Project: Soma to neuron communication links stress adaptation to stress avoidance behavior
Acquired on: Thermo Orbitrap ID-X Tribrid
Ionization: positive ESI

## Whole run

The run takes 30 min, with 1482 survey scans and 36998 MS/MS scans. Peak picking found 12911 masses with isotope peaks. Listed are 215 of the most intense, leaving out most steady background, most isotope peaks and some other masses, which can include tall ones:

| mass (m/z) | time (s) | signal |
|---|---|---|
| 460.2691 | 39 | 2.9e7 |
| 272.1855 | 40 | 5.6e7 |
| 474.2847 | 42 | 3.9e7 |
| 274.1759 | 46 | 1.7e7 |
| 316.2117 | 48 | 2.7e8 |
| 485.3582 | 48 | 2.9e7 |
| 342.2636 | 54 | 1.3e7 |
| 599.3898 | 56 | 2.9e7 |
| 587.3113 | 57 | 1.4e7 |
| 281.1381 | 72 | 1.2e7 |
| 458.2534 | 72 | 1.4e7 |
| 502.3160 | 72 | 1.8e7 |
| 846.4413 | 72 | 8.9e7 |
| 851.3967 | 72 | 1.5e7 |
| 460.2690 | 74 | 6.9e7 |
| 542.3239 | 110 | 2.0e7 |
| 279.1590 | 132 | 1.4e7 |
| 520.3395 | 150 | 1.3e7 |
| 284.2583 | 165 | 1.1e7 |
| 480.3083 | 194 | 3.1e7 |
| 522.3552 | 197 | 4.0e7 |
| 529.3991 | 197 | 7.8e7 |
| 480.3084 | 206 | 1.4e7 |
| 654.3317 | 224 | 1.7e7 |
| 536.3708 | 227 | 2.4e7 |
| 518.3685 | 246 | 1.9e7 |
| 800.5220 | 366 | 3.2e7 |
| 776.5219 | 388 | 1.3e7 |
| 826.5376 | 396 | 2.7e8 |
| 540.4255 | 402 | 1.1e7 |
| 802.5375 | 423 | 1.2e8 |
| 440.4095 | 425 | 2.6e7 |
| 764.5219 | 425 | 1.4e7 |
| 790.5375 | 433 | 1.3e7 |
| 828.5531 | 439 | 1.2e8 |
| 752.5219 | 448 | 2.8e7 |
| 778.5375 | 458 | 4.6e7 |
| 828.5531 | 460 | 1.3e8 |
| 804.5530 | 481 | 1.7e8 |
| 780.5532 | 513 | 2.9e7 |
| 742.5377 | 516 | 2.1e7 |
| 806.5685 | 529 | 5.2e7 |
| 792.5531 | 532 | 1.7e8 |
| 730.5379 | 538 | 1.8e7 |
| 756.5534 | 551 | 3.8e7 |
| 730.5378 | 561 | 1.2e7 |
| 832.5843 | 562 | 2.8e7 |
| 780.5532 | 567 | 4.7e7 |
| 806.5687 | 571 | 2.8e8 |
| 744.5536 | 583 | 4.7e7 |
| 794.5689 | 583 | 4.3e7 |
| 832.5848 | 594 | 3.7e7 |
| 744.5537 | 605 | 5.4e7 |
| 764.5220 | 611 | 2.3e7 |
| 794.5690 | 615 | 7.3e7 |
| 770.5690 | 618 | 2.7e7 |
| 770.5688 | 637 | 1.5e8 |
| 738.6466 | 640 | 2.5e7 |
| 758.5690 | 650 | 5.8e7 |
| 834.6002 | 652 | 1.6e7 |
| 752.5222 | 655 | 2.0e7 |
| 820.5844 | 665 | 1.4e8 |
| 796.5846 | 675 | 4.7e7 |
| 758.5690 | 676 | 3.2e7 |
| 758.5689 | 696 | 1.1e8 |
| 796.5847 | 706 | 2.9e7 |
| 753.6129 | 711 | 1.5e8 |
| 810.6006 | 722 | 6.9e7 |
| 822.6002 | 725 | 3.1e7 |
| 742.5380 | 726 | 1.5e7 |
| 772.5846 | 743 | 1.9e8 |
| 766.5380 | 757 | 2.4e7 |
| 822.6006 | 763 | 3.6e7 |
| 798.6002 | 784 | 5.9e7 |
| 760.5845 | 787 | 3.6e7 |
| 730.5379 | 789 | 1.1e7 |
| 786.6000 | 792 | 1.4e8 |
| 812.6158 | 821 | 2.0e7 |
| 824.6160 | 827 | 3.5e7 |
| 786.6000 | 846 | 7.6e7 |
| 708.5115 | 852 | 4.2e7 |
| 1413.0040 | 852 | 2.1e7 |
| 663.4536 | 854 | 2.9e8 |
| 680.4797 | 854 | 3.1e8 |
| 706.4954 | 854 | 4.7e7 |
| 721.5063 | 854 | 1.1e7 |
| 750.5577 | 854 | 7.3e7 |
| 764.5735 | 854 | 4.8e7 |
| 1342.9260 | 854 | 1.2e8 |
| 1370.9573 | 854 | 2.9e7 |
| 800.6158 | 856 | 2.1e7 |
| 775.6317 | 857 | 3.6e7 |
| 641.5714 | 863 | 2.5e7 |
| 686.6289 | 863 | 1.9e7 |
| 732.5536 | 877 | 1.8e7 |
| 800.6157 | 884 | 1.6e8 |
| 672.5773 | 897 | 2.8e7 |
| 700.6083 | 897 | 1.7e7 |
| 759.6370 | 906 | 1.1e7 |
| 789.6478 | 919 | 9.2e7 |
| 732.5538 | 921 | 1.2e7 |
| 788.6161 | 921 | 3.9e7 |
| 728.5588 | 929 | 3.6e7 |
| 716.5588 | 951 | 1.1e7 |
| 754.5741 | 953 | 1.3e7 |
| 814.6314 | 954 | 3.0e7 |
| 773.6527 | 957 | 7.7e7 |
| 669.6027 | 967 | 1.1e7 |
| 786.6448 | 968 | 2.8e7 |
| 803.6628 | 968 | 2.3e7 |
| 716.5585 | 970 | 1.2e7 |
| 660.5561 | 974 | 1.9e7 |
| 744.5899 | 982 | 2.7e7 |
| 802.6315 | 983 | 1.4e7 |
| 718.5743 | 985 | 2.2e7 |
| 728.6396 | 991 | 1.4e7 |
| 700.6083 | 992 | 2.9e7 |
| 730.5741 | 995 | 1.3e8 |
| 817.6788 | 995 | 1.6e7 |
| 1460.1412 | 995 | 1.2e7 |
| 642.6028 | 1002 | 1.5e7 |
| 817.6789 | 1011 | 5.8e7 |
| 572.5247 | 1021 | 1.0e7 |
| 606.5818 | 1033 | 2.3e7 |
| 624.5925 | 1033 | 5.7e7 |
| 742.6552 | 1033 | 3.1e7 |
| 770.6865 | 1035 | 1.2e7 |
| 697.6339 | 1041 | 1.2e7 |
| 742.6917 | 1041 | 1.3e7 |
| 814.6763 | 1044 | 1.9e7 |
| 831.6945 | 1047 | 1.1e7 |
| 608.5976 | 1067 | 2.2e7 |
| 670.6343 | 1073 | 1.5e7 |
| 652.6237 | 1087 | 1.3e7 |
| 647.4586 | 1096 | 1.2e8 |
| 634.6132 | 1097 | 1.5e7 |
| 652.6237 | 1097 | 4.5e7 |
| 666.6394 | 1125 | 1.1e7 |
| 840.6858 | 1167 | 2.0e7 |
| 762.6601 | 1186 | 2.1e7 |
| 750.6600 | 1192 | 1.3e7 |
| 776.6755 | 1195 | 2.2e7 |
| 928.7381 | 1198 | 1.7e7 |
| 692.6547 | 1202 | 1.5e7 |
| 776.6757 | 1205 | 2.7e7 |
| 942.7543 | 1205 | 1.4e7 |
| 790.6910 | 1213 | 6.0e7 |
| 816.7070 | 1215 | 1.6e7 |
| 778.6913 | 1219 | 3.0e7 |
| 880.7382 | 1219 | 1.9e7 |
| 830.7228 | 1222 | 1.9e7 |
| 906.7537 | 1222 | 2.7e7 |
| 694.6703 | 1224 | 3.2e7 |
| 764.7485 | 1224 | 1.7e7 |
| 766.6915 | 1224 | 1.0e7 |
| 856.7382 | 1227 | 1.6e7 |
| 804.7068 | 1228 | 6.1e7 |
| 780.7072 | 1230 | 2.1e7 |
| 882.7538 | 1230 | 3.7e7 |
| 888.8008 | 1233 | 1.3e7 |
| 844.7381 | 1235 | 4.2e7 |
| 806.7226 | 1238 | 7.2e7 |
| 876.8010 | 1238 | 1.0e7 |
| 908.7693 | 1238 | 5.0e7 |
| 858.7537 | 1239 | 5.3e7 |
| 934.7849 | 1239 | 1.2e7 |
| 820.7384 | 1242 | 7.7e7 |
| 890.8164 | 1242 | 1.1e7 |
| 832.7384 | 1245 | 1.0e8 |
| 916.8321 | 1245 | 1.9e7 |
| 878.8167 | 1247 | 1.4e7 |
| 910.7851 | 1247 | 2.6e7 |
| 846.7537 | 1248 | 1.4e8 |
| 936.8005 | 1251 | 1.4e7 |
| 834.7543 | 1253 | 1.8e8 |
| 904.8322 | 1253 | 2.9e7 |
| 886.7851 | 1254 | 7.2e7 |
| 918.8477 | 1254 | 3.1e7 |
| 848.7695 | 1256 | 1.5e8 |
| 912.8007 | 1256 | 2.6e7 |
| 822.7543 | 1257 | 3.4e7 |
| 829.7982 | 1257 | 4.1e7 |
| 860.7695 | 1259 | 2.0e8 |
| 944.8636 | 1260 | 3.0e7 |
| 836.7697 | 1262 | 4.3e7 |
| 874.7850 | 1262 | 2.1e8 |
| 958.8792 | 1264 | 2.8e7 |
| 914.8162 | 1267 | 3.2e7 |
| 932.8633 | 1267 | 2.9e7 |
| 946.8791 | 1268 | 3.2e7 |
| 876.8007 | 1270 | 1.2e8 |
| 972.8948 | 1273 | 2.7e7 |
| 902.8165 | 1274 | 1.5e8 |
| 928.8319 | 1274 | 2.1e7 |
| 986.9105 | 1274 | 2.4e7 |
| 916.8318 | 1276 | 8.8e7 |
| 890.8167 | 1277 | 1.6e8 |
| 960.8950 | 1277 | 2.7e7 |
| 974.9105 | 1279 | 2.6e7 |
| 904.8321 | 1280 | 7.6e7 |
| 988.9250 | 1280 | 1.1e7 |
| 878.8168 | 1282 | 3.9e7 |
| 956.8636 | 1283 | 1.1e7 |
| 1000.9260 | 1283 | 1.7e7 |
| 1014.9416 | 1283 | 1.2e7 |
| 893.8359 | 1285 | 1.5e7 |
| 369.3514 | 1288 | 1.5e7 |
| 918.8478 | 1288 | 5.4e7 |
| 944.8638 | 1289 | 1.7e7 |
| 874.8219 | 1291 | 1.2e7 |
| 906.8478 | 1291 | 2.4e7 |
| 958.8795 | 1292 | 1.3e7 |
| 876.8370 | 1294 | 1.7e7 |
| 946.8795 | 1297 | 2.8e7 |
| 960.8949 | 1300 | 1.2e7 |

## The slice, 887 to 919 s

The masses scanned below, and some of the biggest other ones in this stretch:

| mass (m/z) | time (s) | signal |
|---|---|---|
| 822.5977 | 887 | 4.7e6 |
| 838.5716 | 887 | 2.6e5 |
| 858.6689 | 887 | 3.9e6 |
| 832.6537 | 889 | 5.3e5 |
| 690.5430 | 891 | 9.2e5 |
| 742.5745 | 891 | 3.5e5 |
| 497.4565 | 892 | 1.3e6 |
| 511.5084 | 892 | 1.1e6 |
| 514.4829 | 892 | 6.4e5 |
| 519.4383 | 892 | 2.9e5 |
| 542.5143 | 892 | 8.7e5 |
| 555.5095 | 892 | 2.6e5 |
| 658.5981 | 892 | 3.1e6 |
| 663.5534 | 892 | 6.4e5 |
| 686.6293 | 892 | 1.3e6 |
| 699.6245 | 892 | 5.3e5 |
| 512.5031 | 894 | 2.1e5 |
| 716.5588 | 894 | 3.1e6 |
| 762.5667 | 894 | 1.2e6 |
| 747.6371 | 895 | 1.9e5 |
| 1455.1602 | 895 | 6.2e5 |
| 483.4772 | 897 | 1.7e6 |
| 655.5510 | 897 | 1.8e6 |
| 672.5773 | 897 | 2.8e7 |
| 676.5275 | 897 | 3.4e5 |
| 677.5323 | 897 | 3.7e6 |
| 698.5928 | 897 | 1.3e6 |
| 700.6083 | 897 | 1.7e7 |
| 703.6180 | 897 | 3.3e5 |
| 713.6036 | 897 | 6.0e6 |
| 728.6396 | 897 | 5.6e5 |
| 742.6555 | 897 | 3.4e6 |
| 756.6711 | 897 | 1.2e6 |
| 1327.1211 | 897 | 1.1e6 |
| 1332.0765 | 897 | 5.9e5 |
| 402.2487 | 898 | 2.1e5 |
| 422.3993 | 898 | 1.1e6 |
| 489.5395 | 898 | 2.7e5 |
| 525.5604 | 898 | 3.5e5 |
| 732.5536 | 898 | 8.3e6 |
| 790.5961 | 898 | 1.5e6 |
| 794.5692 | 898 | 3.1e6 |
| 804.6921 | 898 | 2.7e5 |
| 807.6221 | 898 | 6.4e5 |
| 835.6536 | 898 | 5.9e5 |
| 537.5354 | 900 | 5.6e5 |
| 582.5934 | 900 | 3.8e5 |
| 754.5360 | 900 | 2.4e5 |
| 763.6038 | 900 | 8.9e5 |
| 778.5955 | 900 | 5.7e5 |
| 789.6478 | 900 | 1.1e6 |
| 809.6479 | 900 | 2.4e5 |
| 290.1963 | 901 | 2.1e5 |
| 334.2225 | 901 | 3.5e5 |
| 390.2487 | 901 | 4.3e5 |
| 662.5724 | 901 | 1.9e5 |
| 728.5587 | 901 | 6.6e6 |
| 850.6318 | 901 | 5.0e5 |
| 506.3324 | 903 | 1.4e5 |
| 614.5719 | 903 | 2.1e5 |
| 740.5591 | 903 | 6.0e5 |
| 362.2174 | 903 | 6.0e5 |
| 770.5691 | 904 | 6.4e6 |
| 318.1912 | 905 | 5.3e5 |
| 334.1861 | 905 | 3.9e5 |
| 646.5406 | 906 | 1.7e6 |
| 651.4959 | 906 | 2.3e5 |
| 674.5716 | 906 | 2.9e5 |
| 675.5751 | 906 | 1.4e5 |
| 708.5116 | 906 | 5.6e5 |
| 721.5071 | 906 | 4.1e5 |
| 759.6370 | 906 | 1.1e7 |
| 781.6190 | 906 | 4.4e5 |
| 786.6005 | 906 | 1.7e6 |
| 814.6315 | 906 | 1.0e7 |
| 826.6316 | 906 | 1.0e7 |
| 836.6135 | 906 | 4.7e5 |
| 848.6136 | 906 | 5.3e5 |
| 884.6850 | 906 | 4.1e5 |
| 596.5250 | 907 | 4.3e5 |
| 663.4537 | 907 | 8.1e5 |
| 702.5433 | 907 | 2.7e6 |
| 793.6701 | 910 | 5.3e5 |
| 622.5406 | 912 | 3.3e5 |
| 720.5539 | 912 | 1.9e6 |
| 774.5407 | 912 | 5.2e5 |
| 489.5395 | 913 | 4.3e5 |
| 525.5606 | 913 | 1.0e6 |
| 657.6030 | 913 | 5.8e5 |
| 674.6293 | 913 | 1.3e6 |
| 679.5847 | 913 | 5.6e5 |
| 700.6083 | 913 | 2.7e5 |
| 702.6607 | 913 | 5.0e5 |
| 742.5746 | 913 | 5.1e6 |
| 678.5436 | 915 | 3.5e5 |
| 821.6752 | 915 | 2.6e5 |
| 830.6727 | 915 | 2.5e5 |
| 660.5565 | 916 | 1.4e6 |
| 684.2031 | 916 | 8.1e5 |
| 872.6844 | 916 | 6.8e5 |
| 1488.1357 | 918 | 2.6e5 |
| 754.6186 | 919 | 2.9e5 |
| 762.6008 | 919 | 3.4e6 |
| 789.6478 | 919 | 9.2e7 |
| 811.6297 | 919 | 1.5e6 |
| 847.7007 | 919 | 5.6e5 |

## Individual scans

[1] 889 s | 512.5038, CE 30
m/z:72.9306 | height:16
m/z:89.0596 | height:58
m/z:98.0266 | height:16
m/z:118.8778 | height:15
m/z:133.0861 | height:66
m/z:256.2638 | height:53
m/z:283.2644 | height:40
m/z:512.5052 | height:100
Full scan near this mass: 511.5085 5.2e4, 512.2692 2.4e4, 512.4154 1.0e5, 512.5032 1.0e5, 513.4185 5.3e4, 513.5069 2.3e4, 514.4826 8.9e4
Tentative composition C32H66NO3+. A better scan would help confirm this. Estimated probability 0.86. The spectrum may be mixed.

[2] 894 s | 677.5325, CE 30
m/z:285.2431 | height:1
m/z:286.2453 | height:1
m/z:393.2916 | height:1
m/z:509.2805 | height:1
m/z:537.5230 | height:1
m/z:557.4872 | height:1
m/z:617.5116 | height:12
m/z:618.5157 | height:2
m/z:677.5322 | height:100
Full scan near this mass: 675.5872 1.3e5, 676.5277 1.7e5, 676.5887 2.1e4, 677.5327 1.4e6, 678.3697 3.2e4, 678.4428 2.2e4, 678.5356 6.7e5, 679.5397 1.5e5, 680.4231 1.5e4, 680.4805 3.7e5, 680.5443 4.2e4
Likely formula C39H74O7 ([M+Na]+, ion C39H74NaO7+). Estimated probability 0.97.

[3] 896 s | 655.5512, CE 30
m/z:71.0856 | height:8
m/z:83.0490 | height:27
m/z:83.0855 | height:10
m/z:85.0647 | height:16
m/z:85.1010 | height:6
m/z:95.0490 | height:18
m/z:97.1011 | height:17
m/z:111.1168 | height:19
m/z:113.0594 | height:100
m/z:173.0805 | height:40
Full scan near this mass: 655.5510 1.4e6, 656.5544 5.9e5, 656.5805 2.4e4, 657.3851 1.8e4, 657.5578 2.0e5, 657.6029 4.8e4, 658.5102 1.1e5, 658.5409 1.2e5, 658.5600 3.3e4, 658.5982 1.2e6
Elutes with scan 2, and the two masses fit one molecule, C39H74O7, as [M+Na]+ there and [M+H]+ here. That would make the ion C39H75O7+.

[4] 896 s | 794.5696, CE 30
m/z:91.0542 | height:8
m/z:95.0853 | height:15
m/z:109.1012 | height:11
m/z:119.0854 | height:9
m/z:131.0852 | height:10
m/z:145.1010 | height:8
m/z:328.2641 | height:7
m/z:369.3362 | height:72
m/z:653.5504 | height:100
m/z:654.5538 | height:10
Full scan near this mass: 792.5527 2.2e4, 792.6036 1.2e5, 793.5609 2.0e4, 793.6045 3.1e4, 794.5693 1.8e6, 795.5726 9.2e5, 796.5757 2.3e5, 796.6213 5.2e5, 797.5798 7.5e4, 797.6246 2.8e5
Fragments are those of a phosphatidylethanolamine. Mass fits PE 40:5, C45H80NO8P, as [M+H]+.

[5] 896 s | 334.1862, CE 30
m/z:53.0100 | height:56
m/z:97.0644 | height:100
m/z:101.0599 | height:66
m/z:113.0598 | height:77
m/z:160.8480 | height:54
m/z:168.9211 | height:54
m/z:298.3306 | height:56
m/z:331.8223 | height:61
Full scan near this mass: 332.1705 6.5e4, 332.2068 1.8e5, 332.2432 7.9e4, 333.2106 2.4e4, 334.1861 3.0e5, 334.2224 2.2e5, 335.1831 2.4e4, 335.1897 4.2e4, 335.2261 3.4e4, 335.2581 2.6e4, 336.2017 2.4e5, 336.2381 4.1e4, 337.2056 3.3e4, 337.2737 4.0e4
Ion formula C15H28NO7+; adduct and structure open. A better scan would help confirm this. Much of the strong signal is not assigned to this ion.

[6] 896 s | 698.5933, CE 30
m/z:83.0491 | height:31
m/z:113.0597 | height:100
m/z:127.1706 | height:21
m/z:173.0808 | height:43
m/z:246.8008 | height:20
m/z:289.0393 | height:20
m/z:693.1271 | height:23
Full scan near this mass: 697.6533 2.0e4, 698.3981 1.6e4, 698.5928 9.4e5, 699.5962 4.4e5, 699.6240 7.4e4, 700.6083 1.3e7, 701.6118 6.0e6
Tentative composition C41H80NO7+. A better scan would help confirm this. Estimated probability 0.70.

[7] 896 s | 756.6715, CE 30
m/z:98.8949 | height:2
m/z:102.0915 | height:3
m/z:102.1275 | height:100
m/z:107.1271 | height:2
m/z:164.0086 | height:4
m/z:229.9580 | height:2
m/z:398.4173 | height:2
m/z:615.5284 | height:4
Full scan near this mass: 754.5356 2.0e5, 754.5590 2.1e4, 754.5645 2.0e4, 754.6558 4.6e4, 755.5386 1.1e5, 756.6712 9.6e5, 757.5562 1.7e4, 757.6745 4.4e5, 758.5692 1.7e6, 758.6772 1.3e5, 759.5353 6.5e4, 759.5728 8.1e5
Tentative composition C45H90NO7+. A better scan would help confirm this. Estimated probability 0.72.

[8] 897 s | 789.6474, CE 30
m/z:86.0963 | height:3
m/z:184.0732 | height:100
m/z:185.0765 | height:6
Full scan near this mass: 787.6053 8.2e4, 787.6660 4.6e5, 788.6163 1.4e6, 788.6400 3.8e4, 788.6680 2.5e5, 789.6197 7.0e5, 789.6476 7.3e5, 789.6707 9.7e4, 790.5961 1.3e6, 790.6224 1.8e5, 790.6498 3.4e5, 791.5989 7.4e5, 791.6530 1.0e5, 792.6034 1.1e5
Tentative composition C44H90N2O7P+. Estimated probability 0.78. The spectrum may be mixed.

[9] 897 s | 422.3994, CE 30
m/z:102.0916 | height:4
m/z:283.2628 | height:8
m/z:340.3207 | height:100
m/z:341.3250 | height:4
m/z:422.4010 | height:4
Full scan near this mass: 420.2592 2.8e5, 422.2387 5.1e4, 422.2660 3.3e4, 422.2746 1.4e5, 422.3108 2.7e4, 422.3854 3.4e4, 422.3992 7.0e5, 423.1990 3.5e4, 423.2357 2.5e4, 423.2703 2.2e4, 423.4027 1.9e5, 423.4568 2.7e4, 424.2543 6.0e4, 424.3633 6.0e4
Ion formula C27H52NO2+; adduct and structure open. Estimated probability 0.96.

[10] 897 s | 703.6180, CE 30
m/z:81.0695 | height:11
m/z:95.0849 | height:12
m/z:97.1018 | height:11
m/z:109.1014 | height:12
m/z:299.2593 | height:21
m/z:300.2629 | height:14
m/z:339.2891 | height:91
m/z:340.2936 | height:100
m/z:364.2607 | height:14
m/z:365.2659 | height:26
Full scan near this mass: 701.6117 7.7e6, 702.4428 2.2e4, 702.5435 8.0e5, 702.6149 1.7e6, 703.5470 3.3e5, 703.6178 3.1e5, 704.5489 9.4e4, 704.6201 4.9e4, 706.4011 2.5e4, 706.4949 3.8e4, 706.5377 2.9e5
By mass alone: 109.1014 C8H13+, 95.0849 C7H11+, 81.0695 C6H9+. The spectrum may be mixed.

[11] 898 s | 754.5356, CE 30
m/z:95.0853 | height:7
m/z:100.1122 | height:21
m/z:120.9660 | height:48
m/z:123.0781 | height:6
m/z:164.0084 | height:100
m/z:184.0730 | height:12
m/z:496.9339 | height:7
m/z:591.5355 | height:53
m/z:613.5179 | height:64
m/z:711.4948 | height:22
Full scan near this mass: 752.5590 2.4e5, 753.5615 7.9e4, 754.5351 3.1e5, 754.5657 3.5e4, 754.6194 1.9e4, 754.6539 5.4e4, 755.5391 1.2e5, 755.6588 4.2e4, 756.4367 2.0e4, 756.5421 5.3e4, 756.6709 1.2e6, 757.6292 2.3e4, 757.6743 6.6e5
Ion formula C40H78NNaO8P+; adduct and structure open. Estimated probability 0.97. Class: Glycerophospholipids.

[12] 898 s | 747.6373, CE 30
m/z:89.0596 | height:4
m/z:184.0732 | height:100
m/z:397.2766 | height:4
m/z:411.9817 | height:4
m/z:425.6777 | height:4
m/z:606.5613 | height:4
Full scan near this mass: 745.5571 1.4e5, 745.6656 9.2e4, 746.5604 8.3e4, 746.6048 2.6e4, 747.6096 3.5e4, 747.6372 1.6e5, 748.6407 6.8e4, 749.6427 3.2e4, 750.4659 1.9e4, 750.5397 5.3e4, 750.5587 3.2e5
[M+H]+ of SM 37:0;O2, C42H87N2O6P (rule-based lipid annotation).

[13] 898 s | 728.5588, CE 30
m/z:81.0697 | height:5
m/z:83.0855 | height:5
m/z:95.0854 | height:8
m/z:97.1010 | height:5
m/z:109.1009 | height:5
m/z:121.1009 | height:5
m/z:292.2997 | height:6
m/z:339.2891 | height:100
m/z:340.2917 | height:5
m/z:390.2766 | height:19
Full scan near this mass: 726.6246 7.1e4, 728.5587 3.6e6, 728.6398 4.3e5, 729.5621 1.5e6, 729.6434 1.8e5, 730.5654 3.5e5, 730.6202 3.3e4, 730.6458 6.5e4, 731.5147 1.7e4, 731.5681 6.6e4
Likely formula C41H78NO7P ([M+H]+, ion C41H79NO7P+). Estimated probability 0.98. Class: Glycerophospholipids.

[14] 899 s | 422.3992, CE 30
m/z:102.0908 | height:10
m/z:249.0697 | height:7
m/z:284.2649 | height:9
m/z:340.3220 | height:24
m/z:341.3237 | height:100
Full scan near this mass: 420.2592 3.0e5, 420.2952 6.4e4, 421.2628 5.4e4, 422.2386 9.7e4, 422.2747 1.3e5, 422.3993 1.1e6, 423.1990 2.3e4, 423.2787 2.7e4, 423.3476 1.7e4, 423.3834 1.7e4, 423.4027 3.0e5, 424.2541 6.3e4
Ion formula C27H52NO2+; adduct and structure open. A better scan would help confirm this. Much of the strong signal is not assigned to this ion.

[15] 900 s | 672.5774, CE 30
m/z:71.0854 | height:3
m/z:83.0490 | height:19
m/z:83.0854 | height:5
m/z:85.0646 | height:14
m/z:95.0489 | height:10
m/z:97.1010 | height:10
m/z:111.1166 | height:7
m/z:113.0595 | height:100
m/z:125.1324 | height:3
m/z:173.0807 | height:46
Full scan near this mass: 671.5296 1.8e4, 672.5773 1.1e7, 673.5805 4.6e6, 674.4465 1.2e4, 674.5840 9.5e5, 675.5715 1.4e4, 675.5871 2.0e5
Elutes with scan 2, and together they fit one molecule, C39H74O7, as [M+Na]+ there and [M+NH4]+ here. The ion is then C39H78NO7+.

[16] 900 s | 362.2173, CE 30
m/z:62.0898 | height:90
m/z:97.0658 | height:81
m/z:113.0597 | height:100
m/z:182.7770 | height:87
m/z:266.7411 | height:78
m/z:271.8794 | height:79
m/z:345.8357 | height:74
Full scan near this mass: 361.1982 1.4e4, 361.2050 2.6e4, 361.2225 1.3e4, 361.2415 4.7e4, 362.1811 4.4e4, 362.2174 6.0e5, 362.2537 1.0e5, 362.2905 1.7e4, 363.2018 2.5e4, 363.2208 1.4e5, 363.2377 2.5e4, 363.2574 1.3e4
Ion formula C17H32NO7+; adduct and structure open. A better scan would help confirm this. Much of the strong signal is not assigned to this ion.

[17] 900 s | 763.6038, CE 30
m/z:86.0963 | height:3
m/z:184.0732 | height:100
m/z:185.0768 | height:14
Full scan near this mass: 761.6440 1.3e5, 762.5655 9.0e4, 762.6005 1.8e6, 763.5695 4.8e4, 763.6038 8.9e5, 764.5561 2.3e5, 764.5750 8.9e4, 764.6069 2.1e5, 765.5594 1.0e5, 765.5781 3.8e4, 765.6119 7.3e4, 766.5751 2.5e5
Likely the lipid PC 34:0 (C42H84NO8P, [M+H]+). The selected precursor is its M+1 isotope peak. Estimated probability 0.88.

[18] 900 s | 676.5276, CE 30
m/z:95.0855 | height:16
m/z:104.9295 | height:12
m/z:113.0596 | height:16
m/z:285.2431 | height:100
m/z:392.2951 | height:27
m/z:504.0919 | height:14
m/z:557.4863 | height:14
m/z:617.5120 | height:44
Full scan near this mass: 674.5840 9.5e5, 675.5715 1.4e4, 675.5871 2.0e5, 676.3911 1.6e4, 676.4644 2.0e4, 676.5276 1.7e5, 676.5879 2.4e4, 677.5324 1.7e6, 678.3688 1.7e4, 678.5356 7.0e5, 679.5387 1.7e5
By mass alone: 113.0596 C6H9O2+, 95.0855 C7H11+.

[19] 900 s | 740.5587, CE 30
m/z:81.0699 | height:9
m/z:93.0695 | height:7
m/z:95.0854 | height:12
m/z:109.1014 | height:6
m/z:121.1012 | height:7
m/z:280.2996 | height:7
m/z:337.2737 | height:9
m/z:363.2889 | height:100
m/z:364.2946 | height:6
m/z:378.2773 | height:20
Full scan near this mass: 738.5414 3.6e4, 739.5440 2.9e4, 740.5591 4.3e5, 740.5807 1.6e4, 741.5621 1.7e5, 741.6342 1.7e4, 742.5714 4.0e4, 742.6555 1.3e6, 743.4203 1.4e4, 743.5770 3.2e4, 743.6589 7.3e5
Ion formula C42H79NO7P+; adduct and structure open. Estimated probability 1.00.

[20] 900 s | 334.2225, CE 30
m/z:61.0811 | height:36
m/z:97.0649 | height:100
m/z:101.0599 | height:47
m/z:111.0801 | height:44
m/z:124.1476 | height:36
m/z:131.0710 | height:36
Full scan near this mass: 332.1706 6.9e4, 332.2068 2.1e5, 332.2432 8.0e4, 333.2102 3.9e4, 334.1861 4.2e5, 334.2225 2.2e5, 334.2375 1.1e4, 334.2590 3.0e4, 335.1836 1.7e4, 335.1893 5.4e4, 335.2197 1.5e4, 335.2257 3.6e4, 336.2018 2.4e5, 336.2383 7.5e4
Tentative composition C16H32NO6+. A better scan would help confirm this. Estimated probability 0.79. The spectrum may be mixed.

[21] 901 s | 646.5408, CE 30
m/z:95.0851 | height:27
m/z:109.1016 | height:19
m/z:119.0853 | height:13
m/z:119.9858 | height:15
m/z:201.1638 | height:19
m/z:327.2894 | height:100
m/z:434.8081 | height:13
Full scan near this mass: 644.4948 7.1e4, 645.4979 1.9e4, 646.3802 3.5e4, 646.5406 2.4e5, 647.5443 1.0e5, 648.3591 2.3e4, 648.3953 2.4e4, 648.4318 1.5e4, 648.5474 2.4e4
Tentative composition C40H72NO5+.

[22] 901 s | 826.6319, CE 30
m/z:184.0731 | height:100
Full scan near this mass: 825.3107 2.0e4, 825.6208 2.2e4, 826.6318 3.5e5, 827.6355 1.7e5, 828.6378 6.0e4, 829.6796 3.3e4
Tentative composition C47H89NO8P+.

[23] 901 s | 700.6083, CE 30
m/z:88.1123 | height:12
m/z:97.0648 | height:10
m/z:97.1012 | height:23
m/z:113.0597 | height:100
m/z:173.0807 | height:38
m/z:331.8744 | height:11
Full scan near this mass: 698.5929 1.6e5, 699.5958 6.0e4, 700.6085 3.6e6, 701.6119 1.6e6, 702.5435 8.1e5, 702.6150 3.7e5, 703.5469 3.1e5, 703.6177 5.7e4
Ion formula C41H82NO7+; adduct and structure open. A better scan would help confirm this. Estimated probability 0.93.

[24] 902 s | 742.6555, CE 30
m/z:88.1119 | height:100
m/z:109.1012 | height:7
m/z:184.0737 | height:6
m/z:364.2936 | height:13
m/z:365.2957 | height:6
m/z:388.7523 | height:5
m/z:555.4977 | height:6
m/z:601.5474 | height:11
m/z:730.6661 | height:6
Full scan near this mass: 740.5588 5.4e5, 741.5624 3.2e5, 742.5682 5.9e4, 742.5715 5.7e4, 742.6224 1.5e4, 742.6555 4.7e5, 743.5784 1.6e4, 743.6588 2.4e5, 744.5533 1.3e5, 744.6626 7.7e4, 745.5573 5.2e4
By mass alone: 109.1012 C8H13+, 88.1119 C5H14N+.

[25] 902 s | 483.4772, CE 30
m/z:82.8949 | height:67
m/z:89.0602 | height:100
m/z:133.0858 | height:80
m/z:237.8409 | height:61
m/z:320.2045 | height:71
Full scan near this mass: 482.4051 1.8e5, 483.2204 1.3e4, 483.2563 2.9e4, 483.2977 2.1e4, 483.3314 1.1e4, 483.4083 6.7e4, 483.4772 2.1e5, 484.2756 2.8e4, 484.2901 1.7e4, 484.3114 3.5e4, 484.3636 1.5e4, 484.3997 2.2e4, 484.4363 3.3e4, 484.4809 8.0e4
Tentative composition C31H63O3+. A better scan would help confirm this. Much of the strong signal is not assigned to this ion.

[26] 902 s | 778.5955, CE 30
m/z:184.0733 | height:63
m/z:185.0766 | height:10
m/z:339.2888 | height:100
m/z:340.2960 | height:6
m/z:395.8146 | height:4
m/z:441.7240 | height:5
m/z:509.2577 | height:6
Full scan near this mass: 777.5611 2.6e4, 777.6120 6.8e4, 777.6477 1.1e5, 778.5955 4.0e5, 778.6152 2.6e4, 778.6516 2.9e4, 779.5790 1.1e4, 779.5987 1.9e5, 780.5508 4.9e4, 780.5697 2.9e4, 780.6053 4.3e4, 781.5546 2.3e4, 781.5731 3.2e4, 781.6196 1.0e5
Likely the lipid PS O-36:0 (C42H84NO9P, [M+H]+). Estimated probability 0.76.

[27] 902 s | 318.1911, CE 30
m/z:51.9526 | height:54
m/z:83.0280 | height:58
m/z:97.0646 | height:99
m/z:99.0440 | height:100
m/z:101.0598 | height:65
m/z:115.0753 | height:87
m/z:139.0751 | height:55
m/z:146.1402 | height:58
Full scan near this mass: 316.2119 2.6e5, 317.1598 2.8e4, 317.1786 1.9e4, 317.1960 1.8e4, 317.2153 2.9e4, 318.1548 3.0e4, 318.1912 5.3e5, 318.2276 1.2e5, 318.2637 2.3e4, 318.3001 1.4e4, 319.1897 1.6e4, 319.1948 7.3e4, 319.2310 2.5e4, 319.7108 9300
Ion formula C15H28NO6+; adduct and structure open. A better scan would help confirm this. Estimated probability 0.94.

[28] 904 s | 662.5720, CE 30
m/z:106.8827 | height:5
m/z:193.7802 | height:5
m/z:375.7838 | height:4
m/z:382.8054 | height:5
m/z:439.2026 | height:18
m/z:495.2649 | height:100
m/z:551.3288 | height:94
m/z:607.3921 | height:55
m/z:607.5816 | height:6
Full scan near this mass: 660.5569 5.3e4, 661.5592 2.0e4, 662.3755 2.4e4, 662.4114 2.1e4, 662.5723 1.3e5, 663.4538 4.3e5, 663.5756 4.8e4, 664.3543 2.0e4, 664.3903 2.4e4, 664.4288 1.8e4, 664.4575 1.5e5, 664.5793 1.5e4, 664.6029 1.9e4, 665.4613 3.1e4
Ion formula C41H76NO5+; adduct and structure open. Much of the strong signal is not assigned to this ion.

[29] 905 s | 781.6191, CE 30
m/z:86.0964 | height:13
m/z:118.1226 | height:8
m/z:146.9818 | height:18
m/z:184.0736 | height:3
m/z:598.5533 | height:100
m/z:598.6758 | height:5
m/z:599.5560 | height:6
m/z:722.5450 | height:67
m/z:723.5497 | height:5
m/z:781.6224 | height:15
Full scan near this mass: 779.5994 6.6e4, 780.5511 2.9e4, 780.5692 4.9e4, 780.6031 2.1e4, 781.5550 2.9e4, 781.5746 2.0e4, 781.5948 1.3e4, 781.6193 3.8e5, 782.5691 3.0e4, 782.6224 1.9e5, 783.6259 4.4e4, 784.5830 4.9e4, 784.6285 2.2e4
Likely formula C43H87N2O6P ([M+Na]+, ion C43H87N2NaO6P+). Estimated probability 0.96.

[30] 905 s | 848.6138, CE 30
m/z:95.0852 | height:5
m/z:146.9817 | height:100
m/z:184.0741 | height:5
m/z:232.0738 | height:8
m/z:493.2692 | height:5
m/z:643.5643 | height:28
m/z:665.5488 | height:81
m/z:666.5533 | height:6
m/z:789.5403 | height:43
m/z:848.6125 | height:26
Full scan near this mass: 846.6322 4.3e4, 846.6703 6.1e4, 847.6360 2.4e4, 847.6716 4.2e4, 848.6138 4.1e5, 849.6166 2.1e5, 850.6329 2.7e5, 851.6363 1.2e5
Tentative composition C47H88NNaO8P+.

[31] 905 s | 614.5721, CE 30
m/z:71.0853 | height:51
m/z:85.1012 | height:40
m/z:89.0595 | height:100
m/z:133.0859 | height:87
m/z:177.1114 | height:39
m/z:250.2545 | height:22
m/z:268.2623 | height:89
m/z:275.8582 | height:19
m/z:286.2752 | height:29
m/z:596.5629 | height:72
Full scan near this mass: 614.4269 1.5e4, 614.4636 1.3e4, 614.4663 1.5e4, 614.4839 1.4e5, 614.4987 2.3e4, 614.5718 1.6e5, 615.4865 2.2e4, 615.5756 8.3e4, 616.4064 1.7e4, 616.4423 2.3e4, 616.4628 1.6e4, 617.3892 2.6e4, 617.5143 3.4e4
Likely formula C37H75NO5 ([M+H]+, ion C37H76NO5+). Estimated probability 0.95. Class: Sphingolipids.

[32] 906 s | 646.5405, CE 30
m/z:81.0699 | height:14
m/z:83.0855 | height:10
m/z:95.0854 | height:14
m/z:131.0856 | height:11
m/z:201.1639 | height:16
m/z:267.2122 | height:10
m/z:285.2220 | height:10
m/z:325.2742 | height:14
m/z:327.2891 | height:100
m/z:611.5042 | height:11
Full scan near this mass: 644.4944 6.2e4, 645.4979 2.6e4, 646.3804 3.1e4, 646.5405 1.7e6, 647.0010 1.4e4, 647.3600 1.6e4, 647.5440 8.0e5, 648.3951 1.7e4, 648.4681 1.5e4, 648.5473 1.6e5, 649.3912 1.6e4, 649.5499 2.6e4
Level 3: DG 17:0_20:5 | C40H68O5 | [M+NH4]+.

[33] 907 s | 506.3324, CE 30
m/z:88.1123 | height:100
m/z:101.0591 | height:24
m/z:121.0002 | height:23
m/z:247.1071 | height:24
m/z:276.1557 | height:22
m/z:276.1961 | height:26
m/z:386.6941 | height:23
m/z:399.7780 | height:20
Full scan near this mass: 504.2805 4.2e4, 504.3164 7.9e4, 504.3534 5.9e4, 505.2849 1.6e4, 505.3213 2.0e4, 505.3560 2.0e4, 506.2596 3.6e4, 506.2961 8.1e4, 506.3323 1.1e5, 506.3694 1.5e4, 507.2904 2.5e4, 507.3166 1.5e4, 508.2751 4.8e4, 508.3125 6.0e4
By mass alone: 101.0591 C5H9O2+, 88.1123 C5H14N+. The spectrum may be mixed.

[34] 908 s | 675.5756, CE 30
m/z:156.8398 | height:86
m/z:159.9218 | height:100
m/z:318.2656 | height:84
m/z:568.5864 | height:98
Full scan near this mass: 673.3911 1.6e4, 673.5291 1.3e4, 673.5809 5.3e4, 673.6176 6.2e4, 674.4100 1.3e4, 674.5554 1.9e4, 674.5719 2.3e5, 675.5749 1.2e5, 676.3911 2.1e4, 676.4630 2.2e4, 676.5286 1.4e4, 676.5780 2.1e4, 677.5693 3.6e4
Likely inorganic or metal-containing ion. Estimated probability 0.65.

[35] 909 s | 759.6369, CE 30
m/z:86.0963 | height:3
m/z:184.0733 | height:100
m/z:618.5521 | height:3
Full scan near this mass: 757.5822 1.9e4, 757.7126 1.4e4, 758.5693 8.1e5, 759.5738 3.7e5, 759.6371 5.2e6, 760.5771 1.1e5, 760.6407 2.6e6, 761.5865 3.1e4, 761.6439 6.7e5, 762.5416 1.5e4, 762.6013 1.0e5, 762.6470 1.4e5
Comes out with scan 29, and together they fit one molecule, C43H87N2O6P, as [M+Na]+ there and [M+H]+ here. Lipid SM 38:1;O2 (C43H87N2O6P, [M+H]+); chains and positions are not fixed. Estimated probability 1.00.

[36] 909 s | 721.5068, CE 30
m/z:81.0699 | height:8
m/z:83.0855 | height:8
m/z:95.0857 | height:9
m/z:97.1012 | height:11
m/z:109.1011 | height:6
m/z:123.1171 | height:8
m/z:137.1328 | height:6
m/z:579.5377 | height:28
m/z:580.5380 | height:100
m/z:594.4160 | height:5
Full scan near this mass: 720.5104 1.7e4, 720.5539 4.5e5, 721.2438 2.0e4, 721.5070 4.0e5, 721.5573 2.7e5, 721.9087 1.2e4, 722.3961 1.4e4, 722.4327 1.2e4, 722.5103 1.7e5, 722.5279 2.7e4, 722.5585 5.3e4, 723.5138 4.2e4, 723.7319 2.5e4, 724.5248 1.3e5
Tentative composition C44H70N2O4P+. Another ion of the same compound would help confirm this.

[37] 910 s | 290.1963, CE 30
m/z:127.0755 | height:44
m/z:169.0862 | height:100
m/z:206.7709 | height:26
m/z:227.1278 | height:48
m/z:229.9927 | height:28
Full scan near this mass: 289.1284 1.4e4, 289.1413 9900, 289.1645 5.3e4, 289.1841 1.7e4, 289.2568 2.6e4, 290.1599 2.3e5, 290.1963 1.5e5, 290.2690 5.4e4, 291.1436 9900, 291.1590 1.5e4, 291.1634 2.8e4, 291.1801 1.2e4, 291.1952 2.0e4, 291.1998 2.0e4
Tentative composition C14H28NO5+. A better scan would help confirm this. Much of the strong signal is not assigned to this ion. The spectrum may be mixed.

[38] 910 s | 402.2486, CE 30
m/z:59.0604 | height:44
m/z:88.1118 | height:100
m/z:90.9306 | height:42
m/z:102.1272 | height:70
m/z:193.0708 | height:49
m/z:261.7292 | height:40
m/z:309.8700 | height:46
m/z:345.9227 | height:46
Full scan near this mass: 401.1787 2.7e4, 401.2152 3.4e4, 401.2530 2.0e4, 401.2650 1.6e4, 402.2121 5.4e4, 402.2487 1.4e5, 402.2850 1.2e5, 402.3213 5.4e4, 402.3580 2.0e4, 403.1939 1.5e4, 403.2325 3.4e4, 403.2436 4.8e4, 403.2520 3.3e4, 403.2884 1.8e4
Tentative composition C20H36NO7+. Another ion of the same compound would help confirm this. Estimated probability 0.70. The spectrum may be mixed.

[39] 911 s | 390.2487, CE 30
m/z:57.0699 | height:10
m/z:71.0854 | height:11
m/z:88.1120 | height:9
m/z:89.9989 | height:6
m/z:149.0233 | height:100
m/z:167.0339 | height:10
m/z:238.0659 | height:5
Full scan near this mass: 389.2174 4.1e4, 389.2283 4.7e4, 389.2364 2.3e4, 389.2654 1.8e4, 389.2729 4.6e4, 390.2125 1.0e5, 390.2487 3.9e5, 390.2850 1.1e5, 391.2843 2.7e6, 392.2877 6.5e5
By mass alone: 88.1120 C5H14N+, 71.0854 C5H11+, 57.0699 C4H9+.

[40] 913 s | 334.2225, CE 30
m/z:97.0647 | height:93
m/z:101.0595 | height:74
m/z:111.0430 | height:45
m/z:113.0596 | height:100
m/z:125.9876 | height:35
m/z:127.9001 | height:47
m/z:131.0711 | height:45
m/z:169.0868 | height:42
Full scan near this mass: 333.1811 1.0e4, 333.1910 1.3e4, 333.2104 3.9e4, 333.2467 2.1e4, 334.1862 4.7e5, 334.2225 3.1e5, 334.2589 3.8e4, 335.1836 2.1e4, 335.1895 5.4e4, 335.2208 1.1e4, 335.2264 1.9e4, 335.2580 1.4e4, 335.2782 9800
Ion formula C16H32NO6+; adduct and structure open. A better scan would help confirm this. Estimated probability 0.91. The spectrum may be mixed.

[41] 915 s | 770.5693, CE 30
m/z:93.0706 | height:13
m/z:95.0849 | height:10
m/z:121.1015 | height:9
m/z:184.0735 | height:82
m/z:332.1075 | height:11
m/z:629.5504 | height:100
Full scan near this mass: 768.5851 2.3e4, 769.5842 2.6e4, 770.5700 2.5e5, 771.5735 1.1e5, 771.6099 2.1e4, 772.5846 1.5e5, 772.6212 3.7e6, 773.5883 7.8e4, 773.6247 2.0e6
Ion formula C43H81NO8P+; adduct and structure open. Estimated probability 1.00.

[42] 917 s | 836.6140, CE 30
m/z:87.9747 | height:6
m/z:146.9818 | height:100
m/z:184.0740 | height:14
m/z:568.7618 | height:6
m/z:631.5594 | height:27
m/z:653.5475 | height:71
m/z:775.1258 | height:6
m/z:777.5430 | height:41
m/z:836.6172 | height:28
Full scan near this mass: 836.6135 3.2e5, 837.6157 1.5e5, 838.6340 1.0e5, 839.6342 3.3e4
Lipid PC 38:2 (C46H88NO8P, [M+Na]+); chains and positions are not fixed. Another ion of the same compound would help confirm this. Estimated probability 0.93.

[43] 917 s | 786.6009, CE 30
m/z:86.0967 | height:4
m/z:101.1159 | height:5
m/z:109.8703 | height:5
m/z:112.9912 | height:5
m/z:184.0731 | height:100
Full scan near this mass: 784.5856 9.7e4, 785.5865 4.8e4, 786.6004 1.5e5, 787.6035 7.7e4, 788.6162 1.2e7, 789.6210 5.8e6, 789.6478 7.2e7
Level 3: PC 36:2 | C44H84NO8P | [M+H]+. Only the total of carbons and double bonds is known.

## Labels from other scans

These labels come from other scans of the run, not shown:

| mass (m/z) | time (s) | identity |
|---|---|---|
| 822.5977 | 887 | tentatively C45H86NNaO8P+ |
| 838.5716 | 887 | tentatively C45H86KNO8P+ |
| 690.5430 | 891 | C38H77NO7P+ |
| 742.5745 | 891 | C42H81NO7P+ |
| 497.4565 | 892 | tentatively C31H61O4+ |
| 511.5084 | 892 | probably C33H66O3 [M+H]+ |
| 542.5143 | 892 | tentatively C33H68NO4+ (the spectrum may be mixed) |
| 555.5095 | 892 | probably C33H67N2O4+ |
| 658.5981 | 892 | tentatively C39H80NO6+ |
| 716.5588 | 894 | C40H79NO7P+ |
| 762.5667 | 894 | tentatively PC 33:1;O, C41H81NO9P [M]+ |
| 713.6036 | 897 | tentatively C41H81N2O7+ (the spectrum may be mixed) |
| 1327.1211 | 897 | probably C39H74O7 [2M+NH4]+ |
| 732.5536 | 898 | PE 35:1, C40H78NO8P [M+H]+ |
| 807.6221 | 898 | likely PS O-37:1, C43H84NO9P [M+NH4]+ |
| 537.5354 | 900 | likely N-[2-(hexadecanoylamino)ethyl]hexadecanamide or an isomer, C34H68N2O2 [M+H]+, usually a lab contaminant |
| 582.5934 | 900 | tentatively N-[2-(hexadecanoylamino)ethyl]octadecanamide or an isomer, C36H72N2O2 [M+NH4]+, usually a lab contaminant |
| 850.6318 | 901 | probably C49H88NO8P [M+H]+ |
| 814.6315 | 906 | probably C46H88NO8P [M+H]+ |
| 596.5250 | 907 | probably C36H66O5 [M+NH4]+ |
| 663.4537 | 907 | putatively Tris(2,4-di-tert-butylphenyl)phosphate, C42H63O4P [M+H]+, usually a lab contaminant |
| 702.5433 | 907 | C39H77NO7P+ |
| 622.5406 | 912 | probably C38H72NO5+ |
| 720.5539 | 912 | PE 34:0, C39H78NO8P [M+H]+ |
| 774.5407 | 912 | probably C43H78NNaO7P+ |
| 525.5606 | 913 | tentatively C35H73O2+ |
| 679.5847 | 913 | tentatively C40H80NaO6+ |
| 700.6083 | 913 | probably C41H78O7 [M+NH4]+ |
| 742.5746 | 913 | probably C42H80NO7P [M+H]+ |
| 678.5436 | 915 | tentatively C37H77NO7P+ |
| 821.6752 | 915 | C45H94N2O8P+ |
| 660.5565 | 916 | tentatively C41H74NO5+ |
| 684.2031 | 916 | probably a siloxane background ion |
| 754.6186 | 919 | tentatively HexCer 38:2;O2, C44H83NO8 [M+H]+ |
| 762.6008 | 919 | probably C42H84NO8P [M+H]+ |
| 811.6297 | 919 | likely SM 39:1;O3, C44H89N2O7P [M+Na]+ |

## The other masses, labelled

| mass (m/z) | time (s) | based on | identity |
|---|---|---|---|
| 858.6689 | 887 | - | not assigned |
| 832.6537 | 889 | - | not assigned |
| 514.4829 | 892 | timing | probably [M+NH4]+ of the molecule that gives 497.4565 (tentatively C31H60O4) |
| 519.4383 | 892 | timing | probably [M+Na]+ of the molecule that gives 497.4565 (tentatively C31H60O4) |
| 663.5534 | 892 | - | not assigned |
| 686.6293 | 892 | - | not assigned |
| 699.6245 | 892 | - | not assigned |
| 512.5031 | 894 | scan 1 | tentatively C32H66NO3+ (the spectrum may be mixed) |
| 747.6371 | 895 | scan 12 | SM 37:0;O2, C42H87N2O6P [M+H]+ |
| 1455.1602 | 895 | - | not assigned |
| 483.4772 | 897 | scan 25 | tentatively C31H63O3+ (the spectrum may be mixed) |
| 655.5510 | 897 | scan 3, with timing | probably [M+H]+ of the molecule that gives 677.5323 (C39H74O7) |
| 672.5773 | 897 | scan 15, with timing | probably [M+NH4]+ of the molecule that gives 677.5323 (C39H74O7) |
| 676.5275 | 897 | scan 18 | not assigned |
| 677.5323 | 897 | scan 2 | probably C39H74O7 [M+Na]+ |
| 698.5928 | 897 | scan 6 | tentatively C41H80NO7+ |
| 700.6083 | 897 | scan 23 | probably C41H82NO7+ |
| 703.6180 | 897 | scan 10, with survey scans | probably an isotope peak of 700.6083 |
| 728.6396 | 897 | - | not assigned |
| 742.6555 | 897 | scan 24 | not assigned |
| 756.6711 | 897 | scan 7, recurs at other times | tentatively C45H90NO7+ (perhaps background, or a peak's tail) |
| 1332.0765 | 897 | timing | probably [2M+Na]+ of the molecule that gives 677.5323 (C39H74O7) |
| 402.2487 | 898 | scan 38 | tentatively C20H36NO7+ (the spectrum may be mixed) |
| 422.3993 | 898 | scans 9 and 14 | C27H52NO2+ |
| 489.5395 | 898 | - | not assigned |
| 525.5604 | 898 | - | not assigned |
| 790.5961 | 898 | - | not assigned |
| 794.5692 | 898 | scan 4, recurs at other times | PE 40:5, C45H80NO8P [M+H]+ (perhaps background, or a peak's tail) |
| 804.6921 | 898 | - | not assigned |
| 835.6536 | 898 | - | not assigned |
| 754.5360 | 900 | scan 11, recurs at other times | C40H78NNaO8P+ (perhaps background, or a peak's tail) |
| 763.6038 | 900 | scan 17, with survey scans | probably an isotope peak of 762.6005 |
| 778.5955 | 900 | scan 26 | likely PS O-36:0, C42H84NO9P [M+H]+ |
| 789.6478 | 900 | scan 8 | tentatively C44H90N2O7P+ (the spectrum may be mixed) |
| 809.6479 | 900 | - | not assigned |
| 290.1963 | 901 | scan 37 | tentatively C14H28NO5+ (the spectrum may be mixed) |
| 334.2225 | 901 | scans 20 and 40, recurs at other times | tentatively C16H32NO6+ (the spectrum may be mixed) (perhaps background, or a peak's tail) |
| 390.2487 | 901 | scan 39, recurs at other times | not assigned (perhaps background, or a peak's tail) |
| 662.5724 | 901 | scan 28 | probably C41H76NO5+ (the spectrum may be mixed) |
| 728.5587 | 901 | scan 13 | probably C41H78NO7P [M+H]+ |
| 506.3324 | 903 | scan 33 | not assigned |
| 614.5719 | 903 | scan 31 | probably C37H75NO5 [M+H]+ |
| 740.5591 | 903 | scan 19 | C42H79NO7P+ |
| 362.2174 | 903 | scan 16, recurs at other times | probably C17H32NO7+ (the spectrum may be mixed) (perhaps background, or a peak's tail) |
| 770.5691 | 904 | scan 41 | C43H81NO8P+ |
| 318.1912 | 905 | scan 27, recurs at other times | probably C15H28NO6+ (perhaps background, or a peak's tail) |
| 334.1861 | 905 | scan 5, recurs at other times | probably C15H28NO7+ (the spectrum may be mixed) (perhaps background, or a peak's tail) |
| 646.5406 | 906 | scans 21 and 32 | DG 17:0_20:5, C40H68O5 [M+NH4]+ |
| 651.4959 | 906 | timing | probably [M+Na]+ of the molecule that gives 646.5406 (DG 17:0_20:5) |
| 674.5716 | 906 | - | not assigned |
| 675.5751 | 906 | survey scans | probably an isotope peak of 674.5716 |
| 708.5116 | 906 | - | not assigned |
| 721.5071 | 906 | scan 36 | tentatively C44H70N2O4P+ |
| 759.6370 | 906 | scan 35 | SM 38:1;O2, C43H87N2O6P [M+H]+ |
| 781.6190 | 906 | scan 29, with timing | probably [M+Na]+ of the molecule that gives 759.6370 (SM 38:1;O2) |
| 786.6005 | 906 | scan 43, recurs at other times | PC 36:2, C44H84NO8P [M+H]+ (perhaps background, or a peak's tail) |
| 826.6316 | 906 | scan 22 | tentatively C47H89NO8P+ |
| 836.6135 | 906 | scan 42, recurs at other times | likely PC 38:2, C46H88NO8P [M+Na]+ (perhaps background, or a peak's tail) |
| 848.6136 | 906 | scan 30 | tentatively C47H88NNaO8P+ |
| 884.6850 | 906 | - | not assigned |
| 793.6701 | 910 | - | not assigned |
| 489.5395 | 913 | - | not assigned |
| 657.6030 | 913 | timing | probably [M+H]+ of the molecule that gives 679.5847 (tentatively C40H80O6) |
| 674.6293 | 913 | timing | probably [M+NH4]+ of the molecule that gives 679.5847 (tentatively C40H80O6) |
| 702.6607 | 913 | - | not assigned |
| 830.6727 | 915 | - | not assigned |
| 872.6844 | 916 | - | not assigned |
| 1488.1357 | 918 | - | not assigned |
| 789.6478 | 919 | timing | probably [M+H]+ of the molecule that gives 811.6297 (likely SM 39:1;O3) |
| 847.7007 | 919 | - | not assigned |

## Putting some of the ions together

- At 892 s, 3 masses probably come from one molecule, C31H60O4: 497.4565 [M+H]+, 519.4383 [M+Na]+ and 514.4829 [M+NH4]+.
- At 897 s, 4 masses probably come from one molecule, C39H74O7: 677.5323 [M+Na]+, 655.5510 [M+H]+, 672.5773 [M+NH4]+ and 1332.0765 [2M+Na]+.
- At 906 s, 2 masses probably come from one molecule, SM 38:1;O2 (C43H87N2O6P): 759.6370 [M+H]+ and 781.6190 [M+Na]+.
- At 906 s, 2 masses probably come from one molecule, DG 17:0_20:5 (C40H68O5): 646.5406 [M+NH4]+ and 651.4959 [M+Na]+.
- At 913 s, 3 masses probably come from one molecule, C40H80O6: 679.5847 [M+Na]+, 657.6030 [M+H]+ and 674.6293 [M+NH4]+.
- At 919 s, 2 masses probably come from one molecule, likely SM 39:1;O3 (C44H89N2O7P): 811.6297 [M+Na]+ and 789.6478 [M+H]+.